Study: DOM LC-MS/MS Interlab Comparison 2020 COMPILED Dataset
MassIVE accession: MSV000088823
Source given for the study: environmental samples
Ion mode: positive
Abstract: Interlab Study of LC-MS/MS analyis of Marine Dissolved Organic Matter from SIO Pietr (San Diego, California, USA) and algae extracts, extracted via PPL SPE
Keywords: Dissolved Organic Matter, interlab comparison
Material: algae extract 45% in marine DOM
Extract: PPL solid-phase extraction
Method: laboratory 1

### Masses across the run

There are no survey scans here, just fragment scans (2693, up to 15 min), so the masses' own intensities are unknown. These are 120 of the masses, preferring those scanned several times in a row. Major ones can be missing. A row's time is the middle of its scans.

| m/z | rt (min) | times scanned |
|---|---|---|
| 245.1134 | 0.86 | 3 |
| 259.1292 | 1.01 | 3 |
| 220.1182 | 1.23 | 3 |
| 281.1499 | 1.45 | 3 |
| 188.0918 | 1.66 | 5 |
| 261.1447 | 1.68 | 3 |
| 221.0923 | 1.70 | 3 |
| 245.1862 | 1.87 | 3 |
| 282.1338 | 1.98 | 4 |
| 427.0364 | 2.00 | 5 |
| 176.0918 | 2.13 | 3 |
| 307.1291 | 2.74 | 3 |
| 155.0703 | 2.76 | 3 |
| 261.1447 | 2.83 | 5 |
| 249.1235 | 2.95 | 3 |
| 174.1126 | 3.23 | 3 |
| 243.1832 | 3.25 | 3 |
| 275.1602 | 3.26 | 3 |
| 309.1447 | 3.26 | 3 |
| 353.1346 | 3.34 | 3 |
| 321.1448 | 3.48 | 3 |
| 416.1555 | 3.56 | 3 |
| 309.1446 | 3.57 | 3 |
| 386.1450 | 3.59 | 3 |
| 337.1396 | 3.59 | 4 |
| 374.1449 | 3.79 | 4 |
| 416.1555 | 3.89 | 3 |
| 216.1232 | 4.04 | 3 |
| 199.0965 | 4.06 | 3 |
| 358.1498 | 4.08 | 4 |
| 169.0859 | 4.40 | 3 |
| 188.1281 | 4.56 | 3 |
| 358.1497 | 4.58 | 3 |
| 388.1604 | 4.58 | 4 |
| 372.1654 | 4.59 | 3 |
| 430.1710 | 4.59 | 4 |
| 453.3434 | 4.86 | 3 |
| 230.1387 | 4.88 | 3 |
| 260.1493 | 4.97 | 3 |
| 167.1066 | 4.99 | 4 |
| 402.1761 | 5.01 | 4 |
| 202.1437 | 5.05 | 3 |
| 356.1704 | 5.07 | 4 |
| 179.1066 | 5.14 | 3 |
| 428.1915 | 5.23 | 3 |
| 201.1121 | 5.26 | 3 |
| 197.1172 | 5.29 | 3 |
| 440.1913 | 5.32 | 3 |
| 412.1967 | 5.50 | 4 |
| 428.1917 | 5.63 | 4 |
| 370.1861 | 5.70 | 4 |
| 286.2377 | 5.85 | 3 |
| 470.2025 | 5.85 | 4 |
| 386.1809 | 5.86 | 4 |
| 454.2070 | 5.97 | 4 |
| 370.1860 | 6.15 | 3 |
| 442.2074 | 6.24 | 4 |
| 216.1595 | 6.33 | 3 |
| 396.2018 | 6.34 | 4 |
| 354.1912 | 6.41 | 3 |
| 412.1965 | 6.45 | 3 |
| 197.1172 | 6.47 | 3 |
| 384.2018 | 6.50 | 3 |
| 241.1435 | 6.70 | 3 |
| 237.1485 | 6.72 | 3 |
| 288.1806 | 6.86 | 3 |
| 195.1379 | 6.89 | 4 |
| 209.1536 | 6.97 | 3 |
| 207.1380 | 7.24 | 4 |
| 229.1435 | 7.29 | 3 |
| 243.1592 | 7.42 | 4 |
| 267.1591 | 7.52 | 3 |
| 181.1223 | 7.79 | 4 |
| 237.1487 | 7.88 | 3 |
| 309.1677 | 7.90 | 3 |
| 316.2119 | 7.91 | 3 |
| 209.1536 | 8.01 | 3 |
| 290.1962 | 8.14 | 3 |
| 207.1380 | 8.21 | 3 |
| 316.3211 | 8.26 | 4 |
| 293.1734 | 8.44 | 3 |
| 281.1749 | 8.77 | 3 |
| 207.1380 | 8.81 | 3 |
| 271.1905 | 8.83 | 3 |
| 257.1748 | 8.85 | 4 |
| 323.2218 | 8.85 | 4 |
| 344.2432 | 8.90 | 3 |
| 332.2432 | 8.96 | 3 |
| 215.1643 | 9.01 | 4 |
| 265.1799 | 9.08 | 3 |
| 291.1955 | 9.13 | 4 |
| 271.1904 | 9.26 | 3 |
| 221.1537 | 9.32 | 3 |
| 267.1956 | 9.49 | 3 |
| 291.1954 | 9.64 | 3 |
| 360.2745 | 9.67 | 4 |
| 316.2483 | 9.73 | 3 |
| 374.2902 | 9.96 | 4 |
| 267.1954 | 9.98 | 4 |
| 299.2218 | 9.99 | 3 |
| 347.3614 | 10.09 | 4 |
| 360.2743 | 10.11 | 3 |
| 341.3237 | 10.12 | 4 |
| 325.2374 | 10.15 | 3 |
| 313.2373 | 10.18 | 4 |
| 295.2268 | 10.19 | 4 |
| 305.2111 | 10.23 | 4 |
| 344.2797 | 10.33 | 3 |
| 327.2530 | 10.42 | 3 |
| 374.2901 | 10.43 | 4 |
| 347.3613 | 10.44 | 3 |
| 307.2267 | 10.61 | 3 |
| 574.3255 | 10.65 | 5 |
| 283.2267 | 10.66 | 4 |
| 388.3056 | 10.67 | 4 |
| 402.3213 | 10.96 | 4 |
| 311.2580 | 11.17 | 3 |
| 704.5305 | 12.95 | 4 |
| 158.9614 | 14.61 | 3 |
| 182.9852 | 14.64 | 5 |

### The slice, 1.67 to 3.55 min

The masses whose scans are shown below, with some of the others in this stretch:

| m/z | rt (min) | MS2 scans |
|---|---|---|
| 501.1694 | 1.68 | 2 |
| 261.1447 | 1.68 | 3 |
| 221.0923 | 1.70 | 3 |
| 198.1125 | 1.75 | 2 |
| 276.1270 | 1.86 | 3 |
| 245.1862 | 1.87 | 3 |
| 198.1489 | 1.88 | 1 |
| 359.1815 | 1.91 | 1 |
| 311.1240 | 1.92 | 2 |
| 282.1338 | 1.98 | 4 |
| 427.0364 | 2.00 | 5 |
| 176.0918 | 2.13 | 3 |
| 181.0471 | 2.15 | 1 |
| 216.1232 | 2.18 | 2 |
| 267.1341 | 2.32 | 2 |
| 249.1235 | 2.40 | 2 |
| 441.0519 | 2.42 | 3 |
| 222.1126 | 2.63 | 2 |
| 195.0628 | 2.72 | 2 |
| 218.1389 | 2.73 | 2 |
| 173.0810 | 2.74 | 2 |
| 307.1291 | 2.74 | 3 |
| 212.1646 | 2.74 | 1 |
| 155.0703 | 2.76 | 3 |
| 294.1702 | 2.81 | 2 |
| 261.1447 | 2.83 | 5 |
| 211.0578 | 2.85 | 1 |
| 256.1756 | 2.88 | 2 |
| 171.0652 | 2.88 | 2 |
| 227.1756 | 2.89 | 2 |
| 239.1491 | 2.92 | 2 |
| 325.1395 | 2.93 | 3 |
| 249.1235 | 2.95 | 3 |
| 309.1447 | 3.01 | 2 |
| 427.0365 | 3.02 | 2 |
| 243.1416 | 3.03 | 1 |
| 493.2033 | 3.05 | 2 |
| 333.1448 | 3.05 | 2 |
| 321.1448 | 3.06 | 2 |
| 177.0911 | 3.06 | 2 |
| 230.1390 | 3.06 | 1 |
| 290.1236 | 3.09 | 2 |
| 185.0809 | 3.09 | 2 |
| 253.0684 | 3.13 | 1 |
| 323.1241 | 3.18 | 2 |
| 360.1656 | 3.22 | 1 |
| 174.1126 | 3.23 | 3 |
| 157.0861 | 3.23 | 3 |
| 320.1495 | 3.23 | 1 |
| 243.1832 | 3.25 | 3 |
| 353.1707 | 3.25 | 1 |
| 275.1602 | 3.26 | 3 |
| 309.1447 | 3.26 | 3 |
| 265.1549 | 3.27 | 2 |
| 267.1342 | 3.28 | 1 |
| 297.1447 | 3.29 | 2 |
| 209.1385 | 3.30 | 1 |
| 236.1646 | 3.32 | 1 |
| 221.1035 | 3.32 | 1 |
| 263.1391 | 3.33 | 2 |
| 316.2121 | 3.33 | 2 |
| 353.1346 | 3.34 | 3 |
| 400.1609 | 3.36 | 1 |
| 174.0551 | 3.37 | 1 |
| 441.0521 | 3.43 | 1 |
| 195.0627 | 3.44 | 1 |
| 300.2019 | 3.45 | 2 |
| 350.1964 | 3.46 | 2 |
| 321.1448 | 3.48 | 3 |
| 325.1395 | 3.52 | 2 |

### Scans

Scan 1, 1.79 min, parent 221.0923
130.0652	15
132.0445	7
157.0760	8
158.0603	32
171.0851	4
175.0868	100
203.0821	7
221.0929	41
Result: [M+H]+ of C11H12N2O3; best candidate, uncertain: Oxindolylalanine, NC(CC1C(=O)Nc2ccccc21)C(=O)O. Confidence 0.64. Class: Indoles and derivatives.
Candidates for C11H12N2O3 [M+H]+, with the chance of each: Oxindolylalanine, NC(CC1C(=O)Nc2ccccc21)C(=O)O: 0.64; O=C(O)C1CC2c3ccccc3NOC2N1: 0.04; 2-(3-amino-2-oxo-3,4-dihydro-1H-quinolin-4-yl)acetic acid, NC1C(=O)Nc2ccccc2C1CC(=O)O: 0.04; O=C(O)C1CC2(O)c3ccccc3NC2N1: 0.03; not listed: 0.25
Fragment ions: 130.0652 = C9H8N+ (loss of C2H5NO3); 132.0445 = C8H6NO+ (loss of C3H7NO2); 157.0760 = C10H9N2+ (loss of CH2O2 + H2O); 158.0603 = C10H8NO+ (loss of CH5NO2); 175.0868 = C10H11N2O+ (loss of CH2O2); 203.0821 = C11H11N2O2+ (loss of H2O); 221.0929 = C11H13N2O3+ precursor

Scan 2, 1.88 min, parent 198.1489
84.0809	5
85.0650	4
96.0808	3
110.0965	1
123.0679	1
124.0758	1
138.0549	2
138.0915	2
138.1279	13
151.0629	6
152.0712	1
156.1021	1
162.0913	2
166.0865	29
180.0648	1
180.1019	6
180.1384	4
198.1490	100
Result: Composition C11H20NO2+; not identified further.

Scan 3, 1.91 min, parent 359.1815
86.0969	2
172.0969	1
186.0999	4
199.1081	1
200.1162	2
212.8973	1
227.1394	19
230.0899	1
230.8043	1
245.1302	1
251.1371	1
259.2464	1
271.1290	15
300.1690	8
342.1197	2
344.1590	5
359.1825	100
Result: C16H27N2O7+; most likely C16H26N2O7 as [M+H]+. No structure assigned. Confidence 0.74. Class: Carboxylic acids and derivatives.
Fragment ions: 86.0969 = C5H12N+; 172.0969 = C8H14NO3+; 199.1081 = C9H15N2O3+; 227.1394 = C11H19N2O3+; 271.1290 = C12H19N2O5+ (loss of C4H8O2); 300.1690 = C14H24N2O5+•; 344.1590 = C15H24N2O7+•; 359.1825 = C16H27N2O7+ precursor

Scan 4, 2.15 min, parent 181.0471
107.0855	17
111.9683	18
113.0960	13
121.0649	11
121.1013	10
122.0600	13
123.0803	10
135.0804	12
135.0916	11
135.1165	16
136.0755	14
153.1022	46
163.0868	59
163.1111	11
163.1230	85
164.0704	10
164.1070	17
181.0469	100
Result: Composition C7H10NaO4+; not identified further. This ion alone may not settle the call.

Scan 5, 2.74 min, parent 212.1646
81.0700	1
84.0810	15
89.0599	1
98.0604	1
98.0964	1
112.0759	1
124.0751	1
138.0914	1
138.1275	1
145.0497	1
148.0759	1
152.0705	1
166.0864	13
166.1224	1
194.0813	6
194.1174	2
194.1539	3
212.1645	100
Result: C12H22NO2+; most likely C12H21NO2 as [M+H]+. No structure assigned.

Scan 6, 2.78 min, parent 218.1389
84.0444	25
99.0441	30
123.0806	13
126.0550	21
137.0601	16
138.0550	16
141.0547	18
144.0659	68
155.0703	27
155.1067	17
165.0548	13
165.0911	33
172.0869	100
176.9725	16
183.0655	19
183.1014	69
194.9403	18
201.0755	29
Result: Tentative composition C10H20NO4+. Confidence 0.72.
Fragment ions: 84.0444 = C4H6NO+; 99.0441 = C5H7O2+; 123.0806 = C8H11O+; 137.0601 = C8H9O2+; 138.0550 = C7H8NO2+; 141.0547 = C7H9O3+; 144.0659 = C6H10NO3+ (loss of C4H10O); 155.0703 = C8H11O3+; 155.1067 = C9H15O2+ (loss of CH5NO2); 165.0911 = C10H13O2+ (loss of 2 H2O + NH3); 183.1014 = C10H15O3+ (loss of H2O + NH3)

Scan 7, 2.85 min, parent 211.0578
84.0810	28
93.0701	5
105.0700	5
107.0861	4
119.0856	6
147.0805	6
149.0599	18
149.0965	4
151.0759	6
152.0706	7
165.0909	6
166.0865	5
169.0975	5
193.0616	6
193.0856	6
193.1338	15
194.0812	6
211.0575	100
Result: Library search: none. No formula scored well.

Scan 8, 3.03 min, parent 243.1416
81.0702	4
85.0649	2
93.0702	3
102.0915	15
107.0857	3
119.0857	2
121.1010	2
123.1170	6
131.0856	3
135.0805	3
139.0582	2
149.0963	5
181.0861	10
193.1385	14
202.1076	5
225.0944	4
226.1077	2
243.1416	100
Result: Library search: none. No formula scored well. Fragments with one fitting formula: 123.1170 C9H15+, 107.0857 C8H11+, 102.0915 C5H12NO+, 93.0702 C7H9+, 85.0649 C5H9O+, 81.0702 C6H9+.

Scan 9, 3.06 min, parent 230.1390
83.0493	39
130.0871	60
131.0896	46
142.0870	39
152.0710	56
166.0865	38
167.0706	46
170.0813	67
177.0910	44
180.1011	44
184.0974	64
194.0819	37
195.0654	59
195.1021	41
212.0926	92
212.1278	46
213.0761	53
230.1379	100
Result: Tentative composition C11H20NO4+. Confidence 0.87.
Fragment ions: 83.0493 = C5H7O+; 130.0871 = C6H12NO2+; 142.0870 = C7H12NO2+ (loss of C4H8O2); 152.0710 = C8H10NO2+; 166.0865 = C9H12NO2+; 167.0706 = C9H11O3+; 170.0813 = C8H12NO3+ (loss of C3H8O); 177.0910 = C11H13O2+ (loss of 2 H2O + NH3); 180.1011 = C10H14NO2+; 184.0974 = C9H14NO3+ (loss of C2H6O); 195.1021 = C11H15O3+ (loss of H2O + NH3); 212.1278 = C11H18NO3+ (loss of H2O); 230.1379 = C11H20NO4+ precursor

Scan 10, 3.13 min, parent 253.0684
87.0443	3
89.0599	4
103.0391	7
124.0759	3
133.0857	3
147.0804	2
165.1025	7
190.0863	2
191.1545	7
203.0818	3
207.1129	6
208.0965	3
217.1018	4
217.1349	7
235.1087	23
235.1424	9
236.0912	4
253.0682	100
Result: Composition C10H14NaO6+; not identified further. This ion alone may not settle the call.

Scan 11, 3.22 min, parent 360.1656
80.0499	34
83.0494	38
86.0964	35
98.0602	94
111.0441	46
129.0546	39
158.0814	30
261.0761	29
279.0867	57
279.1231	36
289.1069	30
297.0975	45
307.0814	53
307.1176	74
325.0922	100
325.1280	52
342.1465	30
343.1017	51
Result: Tentative composition C16H26NO8+. Confidence 0.65.
Fragment ions: 83.0494 = C5H7O+; 111.0441 = C6H7O2+; 129.0546 = C6H9O3+; 158.0814 = C7H12NO3+; 261.0761 = C14H13O5+; 279.0867 = C14H15O6+; 279.1231 = C15H19O5+; 289.1069 = C16H17O5+; 297.0975 = C14H17O7+; 307.1176 = C16H19O6+ (loss of 2 H2O + NH3); 325.1280 = C16H21O7+ (loss of H2O + NH3)

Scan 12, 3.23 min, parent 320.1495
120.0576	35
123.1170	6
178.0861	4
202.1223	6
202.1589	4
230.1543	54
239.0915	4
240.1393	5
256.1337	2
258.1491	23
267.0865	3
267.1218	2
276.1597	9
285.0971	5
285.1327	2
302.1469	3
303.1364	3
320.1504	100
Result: Tentative composition C17H22NO5+. A better scan would help confirm this. Confidence 0.74.
Fragment ions: 120.0576 = C8H8O+•; 123.1170 = C9H15+; 178.0861 = C10H12NO2+; 202.1223 = C13H16NO+; 202.1589 = C14H20N+; 230.1543 = C15H20NO+ (loss of C2H2O4); 239.0915 = C12H15O5+ (loss of C5H7N); 240.1393 = C16H18NO+ (loss of CH4O4); 256.1337 = C16H18NO2+ (loss of CH2O2 + H2O); 258.1491 = C16H20NO2+ (loss of CH2O3); 276.1597 = C16H22NO3+ (loss of CO2); 320.1504 = C17H22NO5+ precursor

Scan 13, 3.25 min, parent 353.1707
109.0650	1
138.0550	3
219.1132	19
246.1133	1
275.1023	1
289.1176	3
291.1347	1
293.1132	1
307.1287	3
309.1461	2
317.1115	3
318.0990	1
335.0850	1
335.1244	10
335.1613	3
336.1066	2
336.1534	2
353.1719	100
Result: Probably not a sample metabolite as such: calcium adduct ion, CaC14H30N2O4Na+. Confidence 0.59.

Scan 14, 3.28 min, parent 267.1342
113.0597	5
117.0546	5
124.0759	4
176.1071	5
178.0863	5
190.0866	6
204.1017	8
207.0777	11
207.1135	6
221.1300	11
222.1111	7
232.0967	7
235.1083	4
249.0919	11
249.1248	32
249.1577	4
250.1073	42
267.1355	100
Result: C13H19N2O4+; most likely C13H18N2O4 as [M+H]+. No structure assigned. Confidence 0.71.
Fragment ions: 113.0597 = C6H9O2+; 117.0546 = C5H9O3+; 124.0759 = C7H10NO+; 176.1071 = C11H14NO+ (loss of C2H5NO3); 178.0863 = C10H12NO2+ (loss of C3H7NO2); 190.0866 = C11H12NO2+ (loss of C2H7NO2); 204.1017 = C12H14NO2+ (loss of CH5NO2); 207.1135 = C11H15N2O2+ (loss of C2H4O2); 232.0967 = C13H14NO3+ (loss of H2O + NH3); 235.1083 = C12H15N2O3+ (loss of CH4O); 250.1073 = C13H16NO4+ (loss of NH3); 267.1355 = C13H19N2O4+ precursor

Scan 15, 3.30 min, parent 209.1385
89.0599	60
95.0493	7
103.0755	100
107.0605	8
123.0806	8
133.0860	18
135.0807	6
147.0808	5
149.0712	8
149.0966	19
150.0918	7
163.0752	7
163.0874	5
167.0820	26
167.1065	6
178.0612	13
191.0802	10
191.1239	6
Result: C9H21O5+; most likely C9H20O5 as [M+H]+. No structure assigned. A better scan would help confirm this. Confidence 0.91.
Fragment ions: 89.0599 = C4H9O2+; 95.0493 = C6H7O+; 103.0755 = C5H11O2+; 123.0806 = C8H11O+; 133.0860 = C6H13O3+ (loss of C3H8O2)

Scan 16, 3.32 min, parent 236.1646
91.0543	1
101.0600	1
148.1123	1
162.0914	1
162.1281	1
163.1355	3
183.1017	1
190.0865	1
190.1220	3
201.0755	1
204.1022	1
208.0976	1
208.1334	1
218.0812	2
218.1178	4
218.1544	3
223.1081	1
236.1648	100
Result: Composition C14H22NO2+; not identified further. Confidence 0.99.
Fragment ions: 91.0543 = C7H7+; 101.0600 = C5H9O2+; 148.1123 = C10H14N+ (loss of C4H8O2); 162.0914 = C10H12NO+ (loss of C4H10O); 162.1281 = C11H16N+ (loss of C3H6O2); 163.1355 = C11H17N+•; 190.1220 = C12H16NO+ (loss of C2H6O); 208.1334 = C12H18NO2+ (loss of C2H4); 218.1544 = C14H20NO+ (loss of H2O); 236.1648 = C14H22NO2+ precursor

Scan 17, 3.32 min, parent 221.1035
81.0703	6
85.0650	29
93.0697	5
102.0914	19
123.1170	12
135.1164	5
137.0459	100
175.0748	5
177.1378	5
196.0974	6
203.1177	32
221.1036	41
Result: Tentative composition C10H13N4O2+. The call may need more than this one scan. Confidence 0.69.
Fragment ions: 81.0703 = C6H9+; 85.0650 = C5H9O+; 93.0697 = C7H9+; 137.0459 = C5H5N4O+ (loss of C5H8O); 221.1036 = C10H13N4O2+ precursor

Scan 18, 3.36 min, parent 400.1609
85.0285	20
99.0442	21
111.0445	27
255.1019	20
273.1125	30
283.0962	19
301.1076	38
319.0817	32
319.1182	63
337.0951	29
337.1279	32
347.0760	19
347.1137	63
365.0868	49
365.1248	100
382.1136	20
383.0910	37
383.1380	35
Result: C18H26NO9+; most likely C18H22O9 as [M+NH4]+. No structure assigned. Confidence 0.96.
Fragment ions: 85.0285 = C4H5O2+; 99.0442 = C5H7O2+; 111.0445 = C6H7O2+; 255.1019 = C16H15O3+; 273.1125 = C16H17O4+; 283.0962 = C17H15O4+; 301.1076 = C17H17O5+; 319.0817 = C16H15O7+; 319.1182 = C17H19O6+; 337.1279 = C17H21O7+ (loss of CH5NO2); 347.1137 = C18H19O7+ (loss of 2 H2O + NH3)

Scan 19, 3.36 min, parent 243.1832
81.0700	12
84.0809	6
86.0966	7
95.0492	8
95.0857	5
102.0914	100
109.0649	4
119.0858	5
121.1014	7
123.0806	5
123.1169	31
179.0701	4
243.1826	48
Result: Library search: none. No formula scored well. Fragments with one fitting formula: 123.1169 C9H15+, 102.0914 C5H12NO+, 95.0857 C7H11+, 86.0966 C5H12N+, 84.0809 C5H10N+, 81.0700 C6H9+.

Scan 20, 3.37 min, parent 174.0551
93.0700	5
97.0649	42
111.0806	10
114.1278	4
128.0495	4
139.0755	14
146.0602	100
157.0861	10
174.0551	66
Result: Tentatively 2-quinolinecarboxylic acid, O=C(O)c1ccc2ccccc2n1 or a related isomer (C10H7NO2, [M+H]+). Confidence 0.51.
Candidates for C10H7NO2 [M+H]+, with the chance of each: 2-quinolinecarboxylic acid, O=C(O)c1ccc2ccccc2n1: 0.45; not listed: 0.55
Fragment ions: 128.0495 = C9H6N+ (loss of CH2O2); 146.0602 = C9H8NO+ (loss of CO); 174.0551 = C10H8NO2+ precursor

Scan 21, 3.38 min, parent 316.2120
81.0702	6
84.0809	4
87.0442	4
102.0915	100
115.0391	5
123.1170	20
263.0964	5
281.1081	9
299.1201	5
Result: C16H30NO5+; most likely C16H29NO5 as [M+H]+. No structure assigned. Confidence 0.86.
Fragment ions: 81.0702 = C6H9+; 84.0809 = C5H10N+; 87.0442 = C4H7O2+; 102.0915 = C5H12NO+; 115.0391 = C5H7O3+; 123.1170 = C9H15+

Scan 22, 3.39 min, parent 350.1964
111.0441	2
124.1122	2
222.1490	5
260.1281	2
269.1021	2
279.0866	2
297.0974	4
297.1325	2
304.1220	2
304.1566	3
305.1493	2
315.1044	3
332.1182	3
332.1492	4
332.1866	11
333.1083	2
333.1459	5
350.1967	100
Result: Tentative composition C19H28NO5+.

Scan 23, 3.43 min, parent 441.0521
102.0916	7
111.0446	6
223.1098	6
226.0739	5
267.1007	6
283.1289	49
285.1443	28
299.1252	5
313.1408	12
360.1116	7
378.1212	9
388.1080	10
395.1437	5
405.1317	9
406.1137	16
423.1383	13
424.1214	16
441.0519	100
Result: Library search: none. No formula scored well. Fragments with one fitting formula: 111.0446 C6H7O2+, 102.0916 C5H12NO+.

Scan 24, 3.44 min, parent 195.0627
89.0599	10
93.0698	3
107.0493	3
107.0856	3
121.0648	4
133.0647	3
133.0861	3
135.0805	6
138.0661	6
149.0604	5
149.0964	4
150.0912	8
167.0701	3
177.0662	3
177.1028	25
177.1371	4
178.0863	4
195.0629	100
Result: Tentative composition C8H12NaO4+. A better scan would help confirm this.

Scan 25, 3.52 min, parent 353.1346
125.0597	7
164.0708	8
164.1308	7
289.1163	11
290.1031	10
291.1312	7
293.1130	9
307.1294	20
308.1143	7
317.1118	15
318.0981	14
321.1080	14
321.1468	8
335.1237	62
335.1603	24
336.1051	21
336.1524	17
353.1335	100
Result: Tentative composition C16H21N2O7+. Confidence 0.60.
Fragment ions: 125.0597 = C7H9O2+; 164.0708 = C9H10NO2+; 164.1308 = C10H16N2+•; 289.1163 = C12H19NO7+•; 290.1031 = C15H16NO5+ (loss of CH5NO2); 293.1130 = C14H17N2O5+ (loss of C2H4O2); 307.1294 = C15H19N2O5+ (loss of CH2O2); 318.0981 = C16H16NO6+ (loss of H2O + NH3); 321.1080 = C15H17N2O6+ (loss of CH4O); 335.1237 = C16H19N2O6+ (loss of H2O); 353.1335 = C16H21N2O7+ precursor

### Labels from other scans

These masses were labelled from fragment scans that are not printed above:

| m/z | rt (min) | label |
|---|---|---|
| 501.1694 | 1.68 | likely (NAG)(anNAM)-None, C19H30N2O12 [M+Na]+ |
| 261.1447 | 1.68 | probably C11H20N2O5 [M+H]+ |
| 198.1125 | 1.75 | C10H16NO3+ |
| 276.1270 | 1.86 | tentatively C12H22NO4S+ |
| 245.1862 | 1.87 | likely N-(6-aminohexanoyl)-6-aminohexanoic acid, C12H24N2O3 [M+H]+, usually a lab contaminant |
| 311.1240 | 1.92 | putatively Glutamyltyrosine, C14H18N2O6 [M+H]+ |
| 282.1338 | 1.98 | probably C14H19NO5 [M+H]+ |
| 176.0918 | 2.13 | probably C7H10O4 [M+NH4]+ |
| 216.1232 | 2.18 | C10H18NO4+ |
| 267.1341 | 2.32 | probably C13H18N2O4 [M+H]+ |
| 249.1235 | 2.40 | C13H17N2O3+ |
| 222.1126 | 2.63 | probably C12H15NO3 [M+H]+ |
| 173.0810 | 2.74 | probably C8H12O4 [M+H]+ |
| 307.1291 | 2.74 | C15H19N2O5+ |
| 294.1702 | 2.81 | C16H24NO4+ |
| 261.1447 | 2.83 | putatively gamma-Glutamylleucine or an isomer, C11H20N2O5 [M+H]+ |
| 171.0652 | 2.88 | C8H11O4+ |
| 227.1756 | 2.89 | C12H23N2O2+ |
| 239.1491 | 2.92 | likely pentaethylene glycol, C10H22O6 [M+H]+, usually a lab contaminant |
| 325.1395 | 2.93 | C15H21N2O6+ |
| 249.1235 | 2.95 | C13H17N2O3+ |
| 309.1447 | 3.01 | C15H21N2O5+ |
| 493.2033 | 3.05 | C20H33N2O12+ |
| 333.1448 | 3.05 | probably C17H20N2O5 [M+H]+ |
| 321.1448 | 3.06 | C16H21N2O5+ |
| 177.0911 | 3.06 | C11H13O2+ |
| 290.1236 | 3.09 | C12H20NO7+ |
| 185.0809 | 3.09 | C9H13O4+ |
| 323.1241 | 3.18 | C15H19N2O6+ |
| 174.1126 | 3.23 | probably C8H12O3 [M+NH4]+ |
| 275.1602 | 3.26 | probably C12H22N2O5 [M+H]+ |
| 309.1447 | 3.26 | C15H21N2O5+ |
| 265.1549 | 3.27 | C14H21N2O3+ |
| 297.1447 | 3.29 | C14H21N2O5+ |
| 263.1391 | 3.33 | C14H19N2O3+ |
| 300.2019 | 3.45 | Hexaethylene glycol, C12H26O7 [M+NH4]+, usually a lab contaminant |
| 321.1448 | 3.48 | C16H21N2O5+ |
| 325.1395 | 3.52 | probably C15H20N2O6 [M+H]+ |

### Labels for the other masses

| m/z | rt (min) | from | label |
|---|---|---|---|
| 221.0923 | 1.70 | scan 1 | tentatively Oxindolylalanine, C11H12N2O3 [M+H]+ |
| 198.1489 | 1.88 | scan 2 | probably C11H20NO2+ |
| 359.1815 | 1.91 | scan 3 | probably C16H26N2O7 [M+H]+ |
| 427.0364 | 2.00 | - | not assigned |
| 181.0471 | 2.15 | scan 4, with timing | probably [M+Na]+ of the molecule that gives 176.0918 (C7H10O4) |
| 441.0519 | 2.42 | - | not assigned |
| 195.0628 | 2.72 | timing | probably [M+Na]+ of the molecule that gives 173.0810 (C8H12O4) |
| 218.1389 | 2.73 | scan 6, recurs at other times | tentatively C10H20NO4+ (perhaps background, or a peak's tail) |
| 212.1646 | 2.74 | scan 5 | probably C12H21NO2 [M+H]+ |
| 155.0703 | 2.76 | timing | probably [M+H-H2O]+ of the molecule that gives 173.0810 (C8H12O4) |
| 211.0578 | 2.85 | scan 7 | not assigned |
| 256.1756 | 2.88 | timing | probably [M+NH4]+ of the molecule that gives 239.1491 (likely pentaethylene glycol), usually a lab contaminant |
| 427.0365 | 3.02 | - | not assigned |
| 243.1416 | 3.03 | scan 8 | not assigned |
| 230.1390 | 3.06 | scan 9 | tentatively C11H20NO4+ |
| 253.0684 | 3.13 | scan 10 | probably C10H14NaO6+ |
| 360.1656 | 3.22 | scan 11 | tentatively C16H26NO8+ |
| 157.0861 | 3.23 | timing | probably [M+H]+ of the molecule that gives 174.1126 (C8H12O3) |
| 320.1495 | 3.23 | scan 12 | tentatively C17H22NO5+ |
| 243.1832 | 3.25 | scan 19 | not assigned |
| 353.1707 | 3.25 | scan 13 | probably a calcium adduct ion |
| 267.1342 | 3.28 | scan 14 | probably C13H18N2O4 [M+H]+ |
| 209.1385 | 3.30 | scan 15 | probably C9H20O5 [M+H]+ |
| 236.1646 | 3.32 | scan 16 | C14H22NO2+ |
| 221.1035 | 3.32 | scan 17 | tentatively C10H13N4O2+ |
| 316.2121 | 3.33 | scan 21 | probably C16H29NO5 [M+H]+ |
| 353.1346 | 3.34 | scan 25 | tentatively C16H21N2O7+ |
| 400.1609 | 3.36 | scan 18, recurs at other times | probably C18H22O9 [M+NH4]+ (perhaps background, or a peak's tail) |
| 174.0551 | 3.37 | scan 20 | tentatively 2-quinolinecarboxylic acid or an isomer, C10H7NO2 [M+H]+ |
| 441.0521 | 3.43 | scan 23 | not assigned |
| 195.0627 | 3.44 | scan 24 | tentatively C8H12NaO4+ |
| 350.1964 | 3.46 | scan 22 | tentatively C19H28NO5+ |

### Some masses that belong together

- At 2.13 min, 2 masses probably come from one molecule, C7H10O4: 176.0918 [M+NH4]+ and 181.0471 [M+Na]+.
- At 2.74 min, 3 masses probably come from one molecule, C8H12O4: 173.0810 [M+H]+, 195.0628 [M+Na]+ and 155.0703 [M+H-H2O]+.
- At 2.92 min, 2 masses probably come from one molecule, likely pentaethylene glycol (C10H22O6), usually a lab contaminant: 239.1491 [M+H]+ and 256.1756 [M+NH4]+.
- At 3.23 min, 2 masses probably come from one molecule, C8H12O3: 174.1126 [M+NH4]+ and 157.0861 [M+H]+.